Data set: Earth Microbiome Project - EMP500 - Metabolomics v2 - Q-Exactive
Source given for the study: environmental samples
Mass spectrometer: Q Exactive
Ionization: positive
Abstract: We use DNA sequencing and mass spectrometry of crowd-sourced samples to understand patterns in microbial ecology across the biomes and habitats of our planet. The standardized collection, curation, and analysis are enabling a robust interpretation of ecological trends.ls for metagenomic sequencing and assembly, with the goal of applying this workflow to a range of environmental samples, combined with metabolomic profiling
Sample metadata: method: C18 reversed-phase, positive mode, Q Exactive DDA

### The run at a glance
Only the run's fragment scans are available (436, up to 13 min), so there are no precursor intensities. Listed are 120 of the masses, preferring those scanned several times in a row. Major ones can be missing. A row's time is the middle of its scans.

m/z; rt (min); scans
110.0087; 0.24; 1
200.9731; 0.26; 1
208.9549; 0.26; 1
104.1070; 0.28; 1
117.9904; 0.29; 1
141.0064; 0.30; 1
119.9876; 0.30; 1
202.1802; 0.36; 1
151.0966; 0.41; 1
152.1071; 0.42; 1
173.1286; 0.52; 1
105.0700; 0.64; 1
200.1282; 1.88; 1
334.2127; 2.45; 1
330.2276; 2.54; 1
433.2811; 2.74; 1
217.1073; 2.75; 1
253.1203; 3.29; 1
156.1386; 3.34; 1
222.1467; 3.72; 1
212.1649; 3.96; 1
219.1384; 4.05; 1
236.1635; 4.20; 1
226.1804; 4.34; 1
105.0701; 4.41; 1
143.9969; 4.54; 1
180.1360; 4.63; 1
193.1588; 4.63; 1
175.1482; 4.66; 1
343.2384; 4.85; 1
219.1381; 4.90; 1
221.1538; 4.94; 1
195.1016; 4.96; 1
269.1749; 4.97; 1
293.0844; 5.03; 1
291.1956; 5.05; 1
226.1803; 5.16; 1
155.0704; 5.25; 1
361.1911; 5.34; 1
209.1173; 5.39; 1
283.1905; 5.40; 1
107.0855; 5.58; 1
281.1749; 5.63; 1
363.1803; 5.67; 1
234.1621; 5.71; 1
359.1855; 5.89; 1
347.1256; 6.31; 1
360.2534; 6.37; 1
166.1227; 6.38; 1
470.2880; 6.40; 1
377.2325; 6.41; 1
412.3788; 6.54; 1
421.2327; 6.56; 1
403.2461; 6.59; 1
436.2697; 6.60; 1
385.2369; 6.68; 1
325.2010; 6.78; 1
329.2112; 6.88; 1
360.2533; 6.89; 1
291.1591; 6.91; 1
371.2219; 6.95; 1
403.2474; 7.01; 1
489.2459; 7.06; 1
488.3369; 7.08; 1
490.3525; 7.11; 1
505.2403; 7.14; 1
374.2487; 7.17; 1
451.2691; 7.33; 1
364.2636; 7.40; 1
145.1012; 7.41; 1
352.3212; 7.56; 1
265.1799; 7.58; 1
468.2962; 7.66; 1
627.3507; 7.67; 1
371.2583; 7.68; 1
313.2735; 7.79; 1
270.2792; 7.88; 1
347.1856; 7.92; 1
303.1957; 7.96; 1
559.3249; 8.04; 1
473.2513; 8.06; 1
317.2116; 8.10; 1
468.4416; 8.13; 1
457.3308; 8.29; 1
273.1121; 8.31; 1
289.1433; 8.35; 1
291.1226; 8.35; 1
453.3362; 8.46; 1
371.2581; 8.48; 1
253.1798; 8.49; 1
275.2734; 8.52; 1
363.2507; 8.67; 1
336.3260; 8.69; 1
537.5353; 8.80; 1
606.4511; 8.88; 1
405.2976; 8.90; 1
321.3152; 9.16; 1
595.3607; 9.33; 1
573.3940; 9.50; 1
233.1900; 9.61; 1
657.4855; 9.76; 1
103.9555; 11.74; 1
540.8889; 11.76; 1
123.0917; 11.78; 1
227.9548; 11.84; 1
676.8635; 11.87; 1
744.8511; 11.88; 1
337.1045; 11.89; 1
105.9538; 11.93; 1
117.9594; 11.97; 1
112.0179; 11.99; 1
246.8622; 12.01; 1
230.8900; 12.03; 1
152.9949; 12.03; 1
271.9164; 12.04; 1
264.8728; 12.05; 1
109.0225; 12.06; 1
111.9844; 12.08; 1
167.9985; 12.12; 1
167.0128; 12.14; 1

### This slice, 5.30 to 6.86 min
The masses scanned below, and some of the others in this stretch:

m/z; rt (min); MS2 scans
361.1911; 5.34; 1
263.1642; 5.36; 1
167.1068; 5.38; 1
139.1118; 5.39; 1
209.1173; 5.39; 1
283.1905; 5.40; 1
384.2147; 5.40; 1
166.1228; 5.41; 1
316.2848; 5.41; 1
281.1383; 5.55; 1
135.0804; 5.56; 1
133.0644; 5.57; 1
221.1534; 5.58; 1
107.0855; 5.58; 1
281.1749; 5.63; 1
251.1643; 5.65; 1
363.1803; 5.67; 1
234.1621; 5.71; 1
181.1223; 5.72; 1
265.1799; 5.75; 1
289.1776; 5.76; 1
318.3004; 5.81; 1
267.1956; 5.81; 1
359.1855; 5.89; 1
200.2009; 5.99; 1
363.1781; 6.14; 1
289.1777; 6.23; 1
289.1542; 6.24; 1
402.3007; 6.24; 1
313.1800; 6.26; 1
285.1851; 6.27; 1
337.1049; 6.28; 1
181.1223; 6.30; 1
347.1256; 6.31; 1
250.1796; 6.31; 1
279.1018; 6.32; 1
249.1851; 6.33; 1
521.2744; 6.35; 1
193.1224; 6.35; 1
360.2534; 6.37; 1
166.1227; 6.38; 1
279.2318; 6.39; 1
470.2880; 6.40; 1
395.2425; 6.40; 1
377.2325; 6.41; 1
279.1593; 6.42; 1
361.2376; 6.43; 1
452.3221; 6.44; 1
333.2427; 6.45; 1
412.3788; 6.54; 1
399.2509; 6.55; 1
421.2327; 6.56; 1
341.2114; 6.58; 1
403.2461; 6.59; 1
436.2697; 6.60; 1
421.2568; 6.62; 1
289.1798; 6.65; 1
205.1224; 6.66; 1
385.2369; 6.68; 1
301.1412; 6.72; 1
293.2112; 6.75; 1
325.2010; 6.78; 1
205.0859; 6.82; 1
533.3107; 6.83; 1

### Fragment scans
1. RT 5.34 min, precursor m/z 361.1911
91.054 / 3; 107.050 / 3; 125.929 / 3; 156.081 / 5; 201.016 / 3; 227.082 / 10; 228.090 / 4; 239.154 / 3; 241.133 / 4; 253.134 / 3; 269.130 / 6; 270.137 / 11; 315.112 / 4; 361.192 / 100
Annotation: Likely formula C23H24N2O2 ([M+H]+, ion C23H25N2O2+). Estimated probability 0.72.
Fragment ions:
- 361.192 precursor
- 270.137 C16H18N2O2+•
- 253.134 C16H17N2O+ (loss of C7H8O)
- 241.133 C15H17N2O+ (loss of C8H8O)
- 239.154 C16H19N2+ (loss of C7H6O2)
- 228.090 C13H12N2O2+•
- 227.082 C13H11N2O2+ (loss of C10H14)
- 156.081 C11H10N+
- 107.050 C7H7O+
- 91.054 C7H7+
Ranked candidates for C23H24N2O2 [M+H]+:
- N-[3-(dibenzylamino)-4-methoxyphenyl]acetamide, COc1ccc(NC(C)=O)cc1N(Cc1ccccc1)Cc1ccccc1: 9%
- CCOc1ccc(N=Nc2cc(C)c(OCc3ccccc3)c(C)c2)cc1: 5%
- other: 86%

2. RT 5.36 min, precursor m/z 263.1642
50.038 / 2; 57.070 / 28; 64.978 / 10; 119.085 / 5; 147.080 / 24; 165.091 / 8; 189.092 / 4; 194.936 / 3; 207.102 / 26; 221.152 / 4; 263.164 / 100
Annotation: The ion is C16H23O3+. Estimated probability 1.00.
Fragment ions:
- 263.164 precursor
- 207.102 C12H15O3+ (loss of C4H8)
- 189.092 C12H13O2+ (loss of C4H10O)
- 165.091 C10H13O2+ (loss of C6H10O)
- 147.080 C10H11O+ (loss of C6H12O2)
- 119.085 C9H11+ (loss of C7H12O3)
- 57.070 C4H9+

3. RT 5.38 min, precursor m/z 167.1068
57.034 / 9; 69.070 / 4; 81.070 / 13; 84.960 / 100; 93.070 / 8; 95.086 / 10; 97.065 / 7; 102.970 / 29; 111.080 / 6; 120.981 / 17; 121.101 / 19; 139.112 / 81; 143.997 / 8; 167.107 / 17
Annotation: The ion is C10H15O2+. Much of the strong signal is not assigned to this ion.

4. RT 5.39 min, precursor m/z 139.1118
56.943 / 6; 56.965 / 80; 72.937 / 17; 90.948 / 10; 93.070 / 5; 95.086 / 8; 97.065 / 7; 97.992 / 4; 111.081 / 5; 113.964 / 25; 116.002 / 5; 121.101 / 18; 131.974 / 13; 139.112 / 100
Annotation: The ion is C9H15O+. Much of the strong signal is not assigned to this ion.

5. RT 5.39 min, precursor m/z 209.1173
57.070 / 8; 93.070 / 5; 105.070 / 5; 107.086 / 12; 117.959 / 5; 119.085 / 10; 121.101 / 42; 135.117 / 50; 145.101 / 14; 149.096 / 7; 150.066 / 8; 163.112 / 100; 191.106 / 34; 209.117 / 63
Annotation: The ion is C12H17O3+. Estimated probability 1.00.
Fragment ions:
- 209.117 precursor
- 191.106 C12H15O2+ (loss of H2O)
- 163.112 C11H15O+ (loss of CH2O2)
- 149.096 C10H13O+ (loss of C2H4O2)
- 145.101 C11H13+ (loss of CH2O2 + H2O)
- 135.117 C10H15+ (loss of C2H2O3)
- 121.101 C9H13+ (loss of C3H4O3)
- 119.085 C9H11+ (loss of C3H6O3)
- 107.086 C8H11+ (loss of C4H6O3)
- 105.070 C8H9+ (loss of C4H8O3)
- 93.070 C7H9+ (loss of C5H8O3)
- 57.070 C4H9+ (loss of C8H8O3)

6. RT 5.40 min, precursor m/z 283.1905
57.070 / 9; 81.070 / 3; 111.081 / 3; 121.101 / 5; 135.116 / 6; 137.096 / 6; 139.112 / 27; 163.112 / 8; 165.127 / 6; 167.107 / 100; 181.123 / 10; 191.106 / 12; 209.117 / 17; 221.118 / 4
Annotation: Likely formula C16H26O4 ([M+H]+, ion C16H27O4+). Estimated probability 0.88.
Fragment ions:
- 221.118 C13H17O3+
- 209.117 C12H17O3+ (loss of C4H10O)
- 181.123 C11H17O2+ (loss of C5H10O2)
- 167.107 C10H15O2+ (loss of C6H12O2)
- 165.127 C11H17O+ (loss of C5H10O3)
- 163.112 C11H15O+ (loss of C5H12O3)
- 139.112 C9H15O+ (loss of C7H12O3)
- 137.096 C9H13O+ (loss of C7H14O3)
- 135.116 C10H15+ (loss of C6H12O4)
- 121.101 C9H13+ (loss of C7H14O4)
- 57.070 C4H9+

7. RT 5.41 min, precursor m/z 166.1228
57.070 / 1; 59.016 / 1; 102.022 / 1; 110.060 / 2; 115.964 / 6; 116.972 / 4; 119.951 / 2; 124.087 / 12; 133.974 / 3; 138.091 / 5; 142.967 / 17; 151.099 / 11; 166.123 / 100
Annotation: Best ion formula, uncertain: C10H16NO+.

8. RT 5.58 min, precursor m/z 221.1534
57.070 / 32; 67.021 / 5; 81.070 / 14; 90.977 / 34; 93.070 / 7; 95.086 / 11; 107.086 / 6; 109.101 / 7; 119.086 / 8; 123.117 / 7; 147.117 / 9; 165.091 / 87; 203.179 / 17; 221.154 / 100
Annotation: Likely formula C14H20O2 ([M+H]+, ion C14H21O2+). Estimated probability 0.81.
Fragment ions:
- 221.154 precursor
- 165.091 C10H13O2+ (loss of C4H8)
- 147.117 C11H15+ (loss of C3H6O2)
- 123.117 C9H15+ (loss of C5H6O2)
- 119.086 C9H11+ (loss of C5H10O2)
- 109.101 C8H13+ (loss of C6H8O2)
- 107.086 C8H11+ (loss of C6H10O2)
- 95.086 C7H11+ (loss of C7H10O2)
- 93.070 C7H9+ (loss of C7H12O2)
- 81.070 C6H9+ (loss of C8H12O2)
- 57.070 C4H9+ (loss of C10H12O2)
Ranked candidates for C14H20O2 [M+H]+:
- 2,6-Di-tert-butyl-1,4-benzoquinone, CC(C)(C)C1=CC(=O)C=C(C(C)(C)C)C1=O: 31%
- 2,2,5,7,8-Pentamethyl-6-chromanol, Cc1c(C)c2c(c(C)c1O)CCC(C)(C)O2: 21%
- CC(C)(C)C1=CC(=O)C(C(C)(C)C)=CC1=O: 11%
- 3,5-Di-tert-butyl-o-benzoquinone, CC(C)(C)C1=CC(=O)C(=O)C(C(C)(C)C)=C1: 6%
- other: 31%

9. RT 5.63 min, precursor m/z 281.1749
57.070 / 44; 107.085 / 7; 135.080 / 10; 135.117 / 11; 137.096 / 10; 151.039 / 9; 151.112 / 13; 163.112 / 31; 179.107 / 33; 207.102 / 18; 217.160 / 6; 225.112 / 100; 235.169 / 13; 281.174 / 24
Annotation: The ion is C16H25O4+. Estimated probability 1.00.
Fragment ions:
- 281.174 precursor
- 235.169 C15H23O2+ (loss of CH2O2)
- 225.112 C12H17O4+ (loss of C4H8)
- 217.160 C15H21O+ (loss of CH2O2 + H2O)
- 207.102 C12H15O3+ (loss of C4H10O)
- 179.107 C11H15O2+ (loss of C5H10O2)
- 163.112 C11H15O+ (loss of C5H10O3)
- 151.112 C10H15O+ (loss of C6H10O3)
- 151.039 C8H7O3+ (loss of C8H18O)
- 137.096 C9H13O+ (loss of C7H12O3)
- 135.117 C10H15+ (loss of C6H10O4)
- 135.080 C9H11O+ (loss of C7H14O3)
- 107.085 C8H11+ (loss of C8H14O4)
- 57.070 C4H9+

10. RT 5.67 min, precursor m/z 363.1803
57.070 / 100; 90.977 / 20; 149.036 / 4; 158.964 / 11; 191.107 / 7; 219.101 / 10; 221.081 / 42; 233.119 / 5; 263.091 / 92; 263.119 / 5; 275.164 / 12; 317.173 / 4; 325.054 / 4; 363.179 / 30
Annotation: Likely formula C20H26O6 ([M+H]+, ion C20H27O6+). Estimated probability 0.86.
Fragment ions:
- 363.179 precursor
- 275.164 C17H23O3+ (loss of C3H4O3)
- 263.091 C14H15O5+ (loss of C6H12O)
- 221.081 C12H13O4+ (loss of C8H14O2)
- 219.101 C13H15O3+ (loss of C7H12O3)
- 191.107 C12H15O2+ (loss of C8H12O4)
- 57.070 C4H9+

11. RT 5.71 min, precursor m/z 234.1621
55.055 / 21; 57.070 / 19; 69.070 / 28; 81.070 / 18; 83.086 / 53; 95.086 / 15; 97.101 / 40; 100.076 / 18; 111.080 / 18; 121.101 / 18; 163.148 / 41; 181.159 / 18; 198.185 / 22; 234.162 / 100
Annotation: Best ion formula, uncertain: C12H25ClNO+. Estimated probability 0.54.
Fragment ions:
- 234.162 precursor
- 198.185 C12H24NO+ (loss of HCl)
- 121.101 C9H13+
- 111.080 C7H11O+
- 100.076 C5H10NO+ (loss of C7H15Cl)
- 97.101 C7H13+ (loss of C5H12ClNO)
- 95.086 C7H11+
- 83.086 C6H11+ (loss of C6H14ClNO)
- 81.070 C6H9+
- 69.070 C5H9+ (loss of C7H16ClNO)
- 57.070 C4H9+ (loss of C8H16ClNO)
- 55.055 C4H7+ (loss of C8H18ClNO)
Ranked candidates for C12H24ClNO [M+H]+:
- 12-chlorododecanamide, NC(=O)CCCCCCCCCCCCl: 37%
- other: 63%

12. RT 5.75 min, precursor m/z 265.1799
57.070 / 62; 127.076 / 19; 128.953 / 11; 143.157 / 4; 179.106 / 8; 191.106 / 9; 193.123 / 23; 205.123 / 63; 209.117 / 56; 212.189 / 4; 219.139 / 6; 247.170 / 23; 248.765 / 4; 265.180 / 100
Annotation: The ion is C16H25O3+. Estimated probability 0.99.
Fragment ions:
- 265.180 precursor
- 247.170 C16H23O2+ (loss of H2O)
- 219.139 C14H19O2+ (loss of C2H6O)
- 209.117 C12H17O3+ (loss of C4H8)
- 205.123 C13H17O2+ (loss of C3H8O)
- 193.123 C12H17O2+ (loss of C4H8O)
- 191.106 C12H15O2+ (loss of C4H10O)
- 179.106 C11H15O2+ (loss of C5H10O)
- 127.076 C7H11O2+ (loss of C9H14O)
- 57.070 C4H9+

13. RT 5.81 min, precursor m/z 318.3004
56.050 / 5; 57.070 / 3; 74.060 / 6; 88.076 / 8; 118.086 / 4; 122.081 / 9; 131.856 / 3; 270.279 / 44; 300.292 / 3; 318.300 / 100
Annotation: The ion is C18H40NO3+. Estimated probability 0.99.
Fragment ions:
- 318.300 precursor
- 270.279 C17H36NO+ (loss of CH4O2)
- 122.081 C4H12NO3+ (loss of C14H28)
- 118.086 C5H12NO2+
- 88.076 C4H10NO+
- 74.060 C3H8NO+
- 57.070 C4H9+
- 56.050 C3H6N+
Ranked candidates for C18H39NO3 [M+H]+:
- N,N-bis(2-hydroxyethyl)tetradecan-1-amine oxide, CCCCCCCCCCCCCC[N+]([O-])(CCO)CCO: 27%
- other: 73%

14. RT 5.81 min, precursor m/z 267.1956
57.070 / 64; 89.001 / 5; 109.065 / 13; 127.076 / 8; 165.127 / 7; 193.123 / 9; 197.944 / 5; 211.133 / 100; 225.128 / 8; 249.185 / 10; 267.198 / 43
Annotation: The ion is C16H27O3+. Estimated probability 1.00.
Fragment ions:
- 267.198 precursor
- 249.185 C16H25O2+ (loss of H2O)
- 211.133 C12H19O3+ (loss of C4H8)
- 193.123 C12H17O2+ (loss of C4H10O)
- 165.127 C11H17O+ (loss of C5H10O2)
- 127.076 C7H11O2+ (loss of C9H16O)
- 109.065 C7H9O+ (loss of C9H18O2)
- 57.070 C4H9+

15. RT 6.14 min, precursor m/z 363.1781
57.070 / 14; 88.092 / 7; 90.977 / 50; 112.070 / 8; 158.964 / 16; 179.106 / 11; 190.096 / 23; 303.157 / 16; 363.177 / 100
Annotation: Losses from the precursor: C2H4O2 to 303.157. Small ions: 57.070 C4H9+.

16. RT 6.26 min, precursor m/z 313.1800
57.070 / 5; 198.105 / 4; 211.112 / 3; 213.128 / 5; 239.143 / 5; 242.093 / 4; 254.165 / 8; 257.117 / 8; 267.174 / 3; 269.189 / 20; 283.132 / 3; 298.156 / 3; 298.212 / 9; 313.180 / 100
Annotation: Likely formula C20H24O3 ([M+H]+, ion C20H25O3+). Estimated probability 0.86.
Fragment ions:
- 313.180 precursor
- 298.156 C19H22O3+•
- 283.132 C18H19O3+ (loss of C2H6)
- 269.189 C19H25O+ (loss of CO2)
- 267.174 C19H23O+ (loss of CH2O2)
- 257.117 C16H17O3+ (loss of C4H8)
- 242.093 C15H14O3+•
- 239.143 C17H19O+ (loss of C3H6O2)
- 213.128 C15H17O+ (loss of C5H8O2)
- 211.112 C15H15O+ (loss of C5H10O2)
- 198.105 C14H14O+•
- 57.070 C4H9+

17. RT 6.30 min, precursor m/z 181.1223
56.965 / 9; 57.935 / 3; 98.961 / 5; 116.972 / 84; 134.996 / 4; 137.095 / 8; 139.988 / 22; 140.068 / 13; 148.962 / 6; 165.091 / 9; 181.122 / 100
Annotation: The ion is C11H17O2+. A better scan would help confirm this. Much of the strong signal is not assigned to this ion.

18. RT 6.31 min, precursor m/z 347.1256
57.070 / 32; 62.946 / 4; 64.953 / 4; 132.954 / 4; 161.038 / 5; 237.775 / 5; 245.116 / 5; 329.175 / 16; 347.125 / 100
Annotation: Best ion formula, uncertain: C20H20NaO4+. A better scan would help confirm this.

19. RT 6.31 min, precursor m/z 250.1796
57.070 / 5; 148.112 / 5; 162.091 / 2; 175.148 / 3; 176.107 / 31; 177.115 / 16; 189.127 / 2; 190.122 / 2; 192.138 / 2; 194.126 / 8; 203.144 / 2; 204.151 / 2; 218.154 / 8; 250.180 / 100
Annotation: Likely formula C15H23NO2 ([M+H]+, ion C15H24NO2+). Estimated probability 0.86.
Fragment ions:
- 250.180 precursor
- 218.154 C14H20NO+ (loss of CH4O)
- 203.144 C14H19O+ (loss of CH5NO)
- 192.138 C12H18NO+ (loss of C3H6O)
- 190.122 C12H16NO+ (loss of C3H8O)
- 189.127 C13H17O+ (loss of C2H7NO)
- 176.107 C11H14NO+ (loss of C4H10O)
- 175.148 C13H19+ (loss of C2H5NO2)
- 162.091 C10H12NO+ (loss of C5H12O)
- 148.112 C10H14N+ (loss of C5H10O2)
- 57.070 C4H9+ (loss of C11H15NO2)

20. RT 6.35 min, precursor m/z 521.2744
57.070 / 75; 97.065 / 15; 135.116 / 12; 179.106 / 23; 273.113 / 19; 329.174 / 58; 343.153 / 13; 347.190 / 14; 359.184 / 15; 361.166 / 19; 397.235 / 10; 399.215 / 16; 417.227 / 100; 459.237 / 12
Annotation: Likely formula C28H40O9 ([M+H]+, ion C28H41O9+). Estimated probability 0.85.
Fragment ions:
- 459.237 C26H35O7+ (loss of C2H6O2)
- 417.227 C24H33O6+ (loss of C4H8O3)
- 361.166 C20H25O6+ (loss of C8H16O3)
- 359.184 C21H27O5+ (loss of C7H14O4)
- 343.153 C20H23O5+ (loss of C8H18O4)
- 329.174 C20H25O4+ (loss of C8H16O5)
- 273.113 C16H17O4+
- 179.106 C11H15O2+
- 135.116 C10H15+
- 97.065 C6H9O+
- 57.070 C4H9+

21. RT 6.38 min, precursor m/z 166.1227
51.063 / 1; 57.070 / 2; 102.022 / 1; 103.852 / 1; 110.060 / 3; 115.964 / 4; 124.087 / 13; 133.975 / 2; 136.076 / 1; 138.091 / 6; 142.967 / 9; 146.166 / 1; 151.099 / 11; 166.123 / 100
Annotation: Best ion formula, uncertain: C10H16NO+.

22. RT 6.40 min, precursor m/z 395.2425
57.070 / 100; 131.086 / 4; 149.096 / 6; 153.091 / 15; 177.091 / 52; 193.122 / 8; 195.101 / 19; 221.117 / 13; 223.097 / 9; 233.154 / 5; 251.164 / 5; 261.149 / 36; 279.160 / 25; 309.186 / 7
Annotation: Best ion formula, uncertain: C22H35O6+. This ion alone may not settle the call. Estimated probability 0.66.
Fragment ions:
- 309.186 C21H25O2+
- 279.160 C16H23O4+ (loss of C6H12O2)
- 261.149 C16H21O3+ (loss of C6H14O3)
- 251.164 C15H23O3+ (loss of C7H12O3)
- 233.154 C15H21O2+ (loss of C7H14O4)
- 223.097 C12H15O4+ (loss of C10H20O2)
- 221.117 C13H17O3+ (loss of C9H18O3)
- 195.101 C11H15O3+
- 193.122 C12H17O2+
- 177.091 C11H13O2+
- 153.091 C9H13O2+
- 149.096 C10H13O+
- 131.086 C10H11+
- 57.070 C4H9+

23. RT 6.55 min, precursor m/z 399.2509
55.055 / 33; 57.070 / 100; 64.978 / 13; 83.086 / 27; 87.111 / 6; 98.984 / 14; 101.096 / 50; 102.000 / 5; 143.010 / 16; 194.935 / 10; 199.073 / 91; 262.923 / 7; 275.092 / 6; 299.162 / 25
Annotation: Tri(butoxyethyl)phosphate, CCCCOCCOP(=O)(OCCOCCCC)OCCOCCCC; C18H39O7P, [M+H]+. No standard was run. Estimated probability 0.96. Likely class: Organic phosphoric acids and derivatives.
Fragment ions:
- 299.162 C12H28O6P+ from *OP(=O)(OCCOCCCC)OCCOCCCC
- 199.073 C6H16O5P+
- 143.010 C2H8O5P+
- 101.096 C6H13O+ from *CCOCCCC
- 98.984 H4O4P+
- 83.086 C6H11+
- 57.070 C4H9+ from *CCCC
- 55.055 C4H7+
Ranked candidates for C18H39O7P [M+H]+:
- Tri(butoxyethyl)phosphate, CCCCOCCOP(=O)(OCCOCCCC)OCCOCCCC: 96%
- other: 4%

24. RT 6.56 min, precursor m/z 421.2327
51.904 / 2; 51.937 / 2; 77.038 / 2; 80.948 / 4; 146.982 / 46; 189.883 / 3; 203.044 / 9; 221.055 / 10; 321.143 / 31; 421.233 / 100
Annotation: Comes out with scan 23, and the two masses fit one molecule, C18H39O7P, as [M+H]+ there and [M+Na]+ here. So this ion is probably C18H39NaO7P+.
Fragment ions:
- 421.233 precursor
- 321.143 C12H27NaO6P+ (loss of C6H12O)
- 221.055 C6H15NaO5P+
- 203.044 C6H13NaO4P+
- 146.982 C2H5NaO4P+
- 77.038 C6H5+
Ranked candidates for C18H39O7P [M+Na]+:
- Tri(butoxyethyl)phosphate, CCCCOCCOP(=O)(OCCOCCCC)OCCOCCCC: 17%
- other: 83%

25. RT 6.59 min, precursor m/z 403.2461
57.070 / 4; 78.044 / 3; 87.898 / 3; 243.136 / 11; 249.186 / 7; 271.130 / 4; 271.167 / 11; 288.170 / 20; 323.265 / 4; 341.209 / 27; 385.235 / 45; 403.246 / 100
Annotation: Losses from the precursor: H2O to 385.235. Small ions: 57.070 C4H9+. Candidate ion formulas, none certain: C22H36NaO5+ 0.28.

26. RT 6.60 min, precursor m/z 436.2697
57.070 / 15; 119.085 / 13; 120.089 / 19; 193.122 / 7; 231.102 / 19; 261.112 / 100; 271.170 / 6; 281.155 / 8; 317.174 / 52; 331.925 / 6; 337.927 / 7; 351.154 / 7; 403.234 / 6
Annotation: Best ion formula, uncertain: C24H38NO6+. Estimated probability 0.77.
Fragment ions:
- 317.174 C19H25O4+ (loss of C5H13NO2)
- 271.170 C18H23O2+ (loss of C6H15NO4)
- 261.112 C15H17O4+ (loss of C9H21NO2)
- 231.102 C14H15O3+
- 193.122 C12H17O2+
- 119.085 C9H11+
- 57.070 C4H9+

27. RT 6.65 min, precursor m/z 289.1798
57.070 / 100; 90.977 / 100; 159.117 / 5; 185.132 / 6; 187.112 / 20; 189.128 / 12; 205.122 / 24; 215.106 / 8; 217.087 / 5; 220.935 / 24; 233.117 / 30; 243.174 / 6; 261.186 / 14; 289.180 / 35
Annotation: The ion is C18H25O3+. Estimated probability 0.99.
Fragment ions:
- 289.180 precursor
- 261.186 C17H25O2+ (loss of CO)
- 243.174 C17H23O+ (loss of CH2O2)
- 233.117 C14H17O3+ (loss of C4H8)
- 217.087 C13H13O3+ (loss of C5H12)
- 215.106 C14H15O2+ (loss of C4H10O)
- 205.122 C13H17O2+ (loss of C5H8O)
- 189.128 C13H17O+ (loss of C5H8O2)
- 187.112 C13H15O+ (loss of C5H10O2)
- 185.132 C14H17+ (loss of C4H8O3)
- 159.117 C12H15+ (loss of C6H10O3)
- 57.070 C4H9+

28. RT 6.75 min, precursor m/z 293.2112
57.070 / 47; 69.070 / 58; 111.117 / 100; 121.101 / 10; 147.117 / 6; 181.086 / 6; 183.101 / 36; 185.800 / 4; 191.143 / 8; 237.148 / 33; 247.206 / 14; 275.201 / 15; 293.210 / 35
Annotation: The ion is C18H29O3+. Estimated probability 0.98.
Fragment ions:
- 293.210 precursor
- 275.201 C18H27O2+ (loss of H2O)
- 247.206 C17H27O+ (loss of CH2O2)
- 237.148 C14H21O3+ (loss of C4H8)
- 191.143 C13H19O+ (loss of C5H10O2)
- 183.101 C10H15O3+ (loss of C8H14)
- 181.086 C10H13O3+ (loss of C8H16)
- 147.117 C11H15+ (loss of C7H14O3)
- 121.101 C9H13+ (loss of C9H16O3)
- 111.117 C8H15+ (loss of C10H14O3)
- 69.070 C5H9+
- 57.070 C4H9+

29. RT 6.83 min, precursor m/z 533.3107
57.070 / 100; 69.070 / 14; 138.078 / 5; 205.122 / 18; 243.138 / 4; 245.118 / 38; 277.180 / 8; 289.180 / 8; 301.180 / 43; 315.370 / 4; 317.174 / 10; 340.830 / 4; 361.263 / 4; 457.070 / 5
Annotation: Likely formula C30H44O8 ([M+H]+, ion C30H45O8+). Estimated probability 0.81. Likely class: Prenol lipids.
Fragment ions:
- 317.174 C19H25O4+
- 301.180 C19H25O3+
- 289.180 C18H25O3+
- 277.180 C17H25O3+
- 245.118 C15H17O3+
- 243.138 C16H19O2+
- 205.122 C13H17O2+
- 69.070 C5H9+
- 57.070 C4H9+

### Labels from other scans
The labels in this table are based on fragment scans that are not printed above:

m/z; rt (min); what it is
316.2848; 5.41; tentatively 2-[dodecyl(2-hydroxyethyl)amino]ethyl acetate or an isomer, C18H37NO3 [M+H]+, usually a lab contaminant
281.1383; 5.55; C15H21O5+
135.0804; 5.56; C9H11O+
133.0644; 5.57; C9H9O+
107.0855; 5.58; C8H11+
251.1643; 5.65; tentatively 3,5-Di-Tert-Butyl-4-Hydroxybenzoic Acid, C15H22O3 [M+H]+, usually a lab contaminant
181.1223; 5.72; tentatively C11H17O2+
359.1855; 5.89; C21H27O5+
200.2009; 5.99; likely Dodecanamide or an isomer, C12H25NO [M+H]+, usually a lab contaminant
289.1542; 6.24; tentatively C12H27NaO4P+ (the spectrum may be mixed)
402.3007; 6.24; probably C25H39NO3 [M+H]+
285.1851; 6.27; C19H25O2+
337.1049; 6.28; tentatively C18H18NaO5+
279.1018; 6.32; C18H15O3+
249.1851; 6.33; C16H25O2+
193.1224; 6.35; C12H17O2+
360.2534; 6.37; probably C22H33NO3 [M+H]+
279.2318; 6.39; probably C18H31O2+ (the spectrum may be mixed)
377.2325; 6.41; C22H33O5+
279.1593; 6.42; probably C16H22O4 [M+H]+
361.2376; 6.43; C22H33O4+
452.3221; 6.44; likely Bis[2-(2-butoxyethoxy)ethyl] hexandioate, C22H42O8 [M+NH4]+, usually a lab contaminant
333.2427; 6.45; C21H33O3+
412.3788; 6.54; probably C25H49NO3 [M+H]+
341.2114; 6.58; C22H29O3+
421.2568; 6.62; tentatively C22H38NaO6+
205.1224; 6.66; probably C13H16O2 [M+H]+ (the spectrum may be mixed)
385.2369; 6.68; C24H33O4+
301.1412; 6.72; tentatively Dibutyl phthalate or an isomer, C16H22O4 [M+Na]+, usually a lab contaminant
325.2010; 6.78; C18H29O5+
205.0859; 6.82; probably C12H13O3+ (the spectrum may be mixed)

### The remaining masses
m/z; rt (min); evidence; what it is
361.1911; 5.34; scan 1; probably C23H24N2O2 [M+H]+
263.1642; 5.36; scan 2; C16H23O3+
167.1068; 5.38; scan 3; probably C10H15O2+ (the spectrum may be mixed)
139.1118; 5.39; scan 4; probably C9H15O+ (the spectrum may be mixed)
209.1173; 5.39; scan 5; C12H17O3+
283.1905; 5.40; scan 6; probably C16H26O4 [M+H]+
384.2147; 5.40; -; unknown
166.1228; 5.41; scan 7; tentatively C10H16NO+
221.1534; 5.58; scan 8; probably C14H20O2 [M+H]+
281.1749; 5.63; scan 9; C16H25O4+
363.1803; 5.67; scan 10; probably C20H26O6 [M+H]+
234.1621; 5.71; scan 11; tentatively C12H25ClNO+
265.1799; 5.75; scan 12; C16H25O3+
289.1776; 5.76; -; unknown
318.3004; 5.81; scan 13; C18H40NO3+
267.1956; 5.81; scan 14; C16H27O3+
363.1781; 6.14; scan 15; unknown
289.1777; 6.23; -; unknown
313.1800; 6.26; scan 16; probably C20H24O3 [M+H]+
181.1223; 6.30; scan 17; probably C11H17O2+ (the spectrum may be mixed)
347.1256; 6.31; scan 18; tentatively C20H20NaO4+
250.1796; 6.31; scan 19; probably C15H23NO2 [M+H]+
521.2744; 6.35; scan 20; probably C28H40O9 [M+H]+
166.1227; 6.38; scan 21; tentatively C10H16NO+
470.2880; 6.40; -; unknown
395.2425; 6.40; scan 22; tentatively C22H35O6+
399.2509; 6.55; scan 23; Tri(butoxyethyl)phosphate, C18H39O7P [M+H]+, usually a lab contaminant
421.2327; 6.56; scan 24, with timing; probably [M+Na]+ of the molecule that gives 399.2509 (Tri(butoxyethyl)phosphate), usually a lab contaminant
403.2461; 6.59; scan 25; unknown
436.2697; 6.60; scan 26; tentatively C24H38NO6+
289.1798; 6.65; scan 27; C18H25O3+
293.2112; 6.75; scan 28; C18H29O3+
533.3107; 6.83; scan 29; probably C30H44O8 [M+H]+

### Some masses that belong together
- At 6.55 min, 2 masses probably come from one molecule, Tri(butoxyethyl)phosphate (C18H39O7P), usually a lab contaminant: 399.2509 [M+H]+ and 421.2327 [M+Na]+.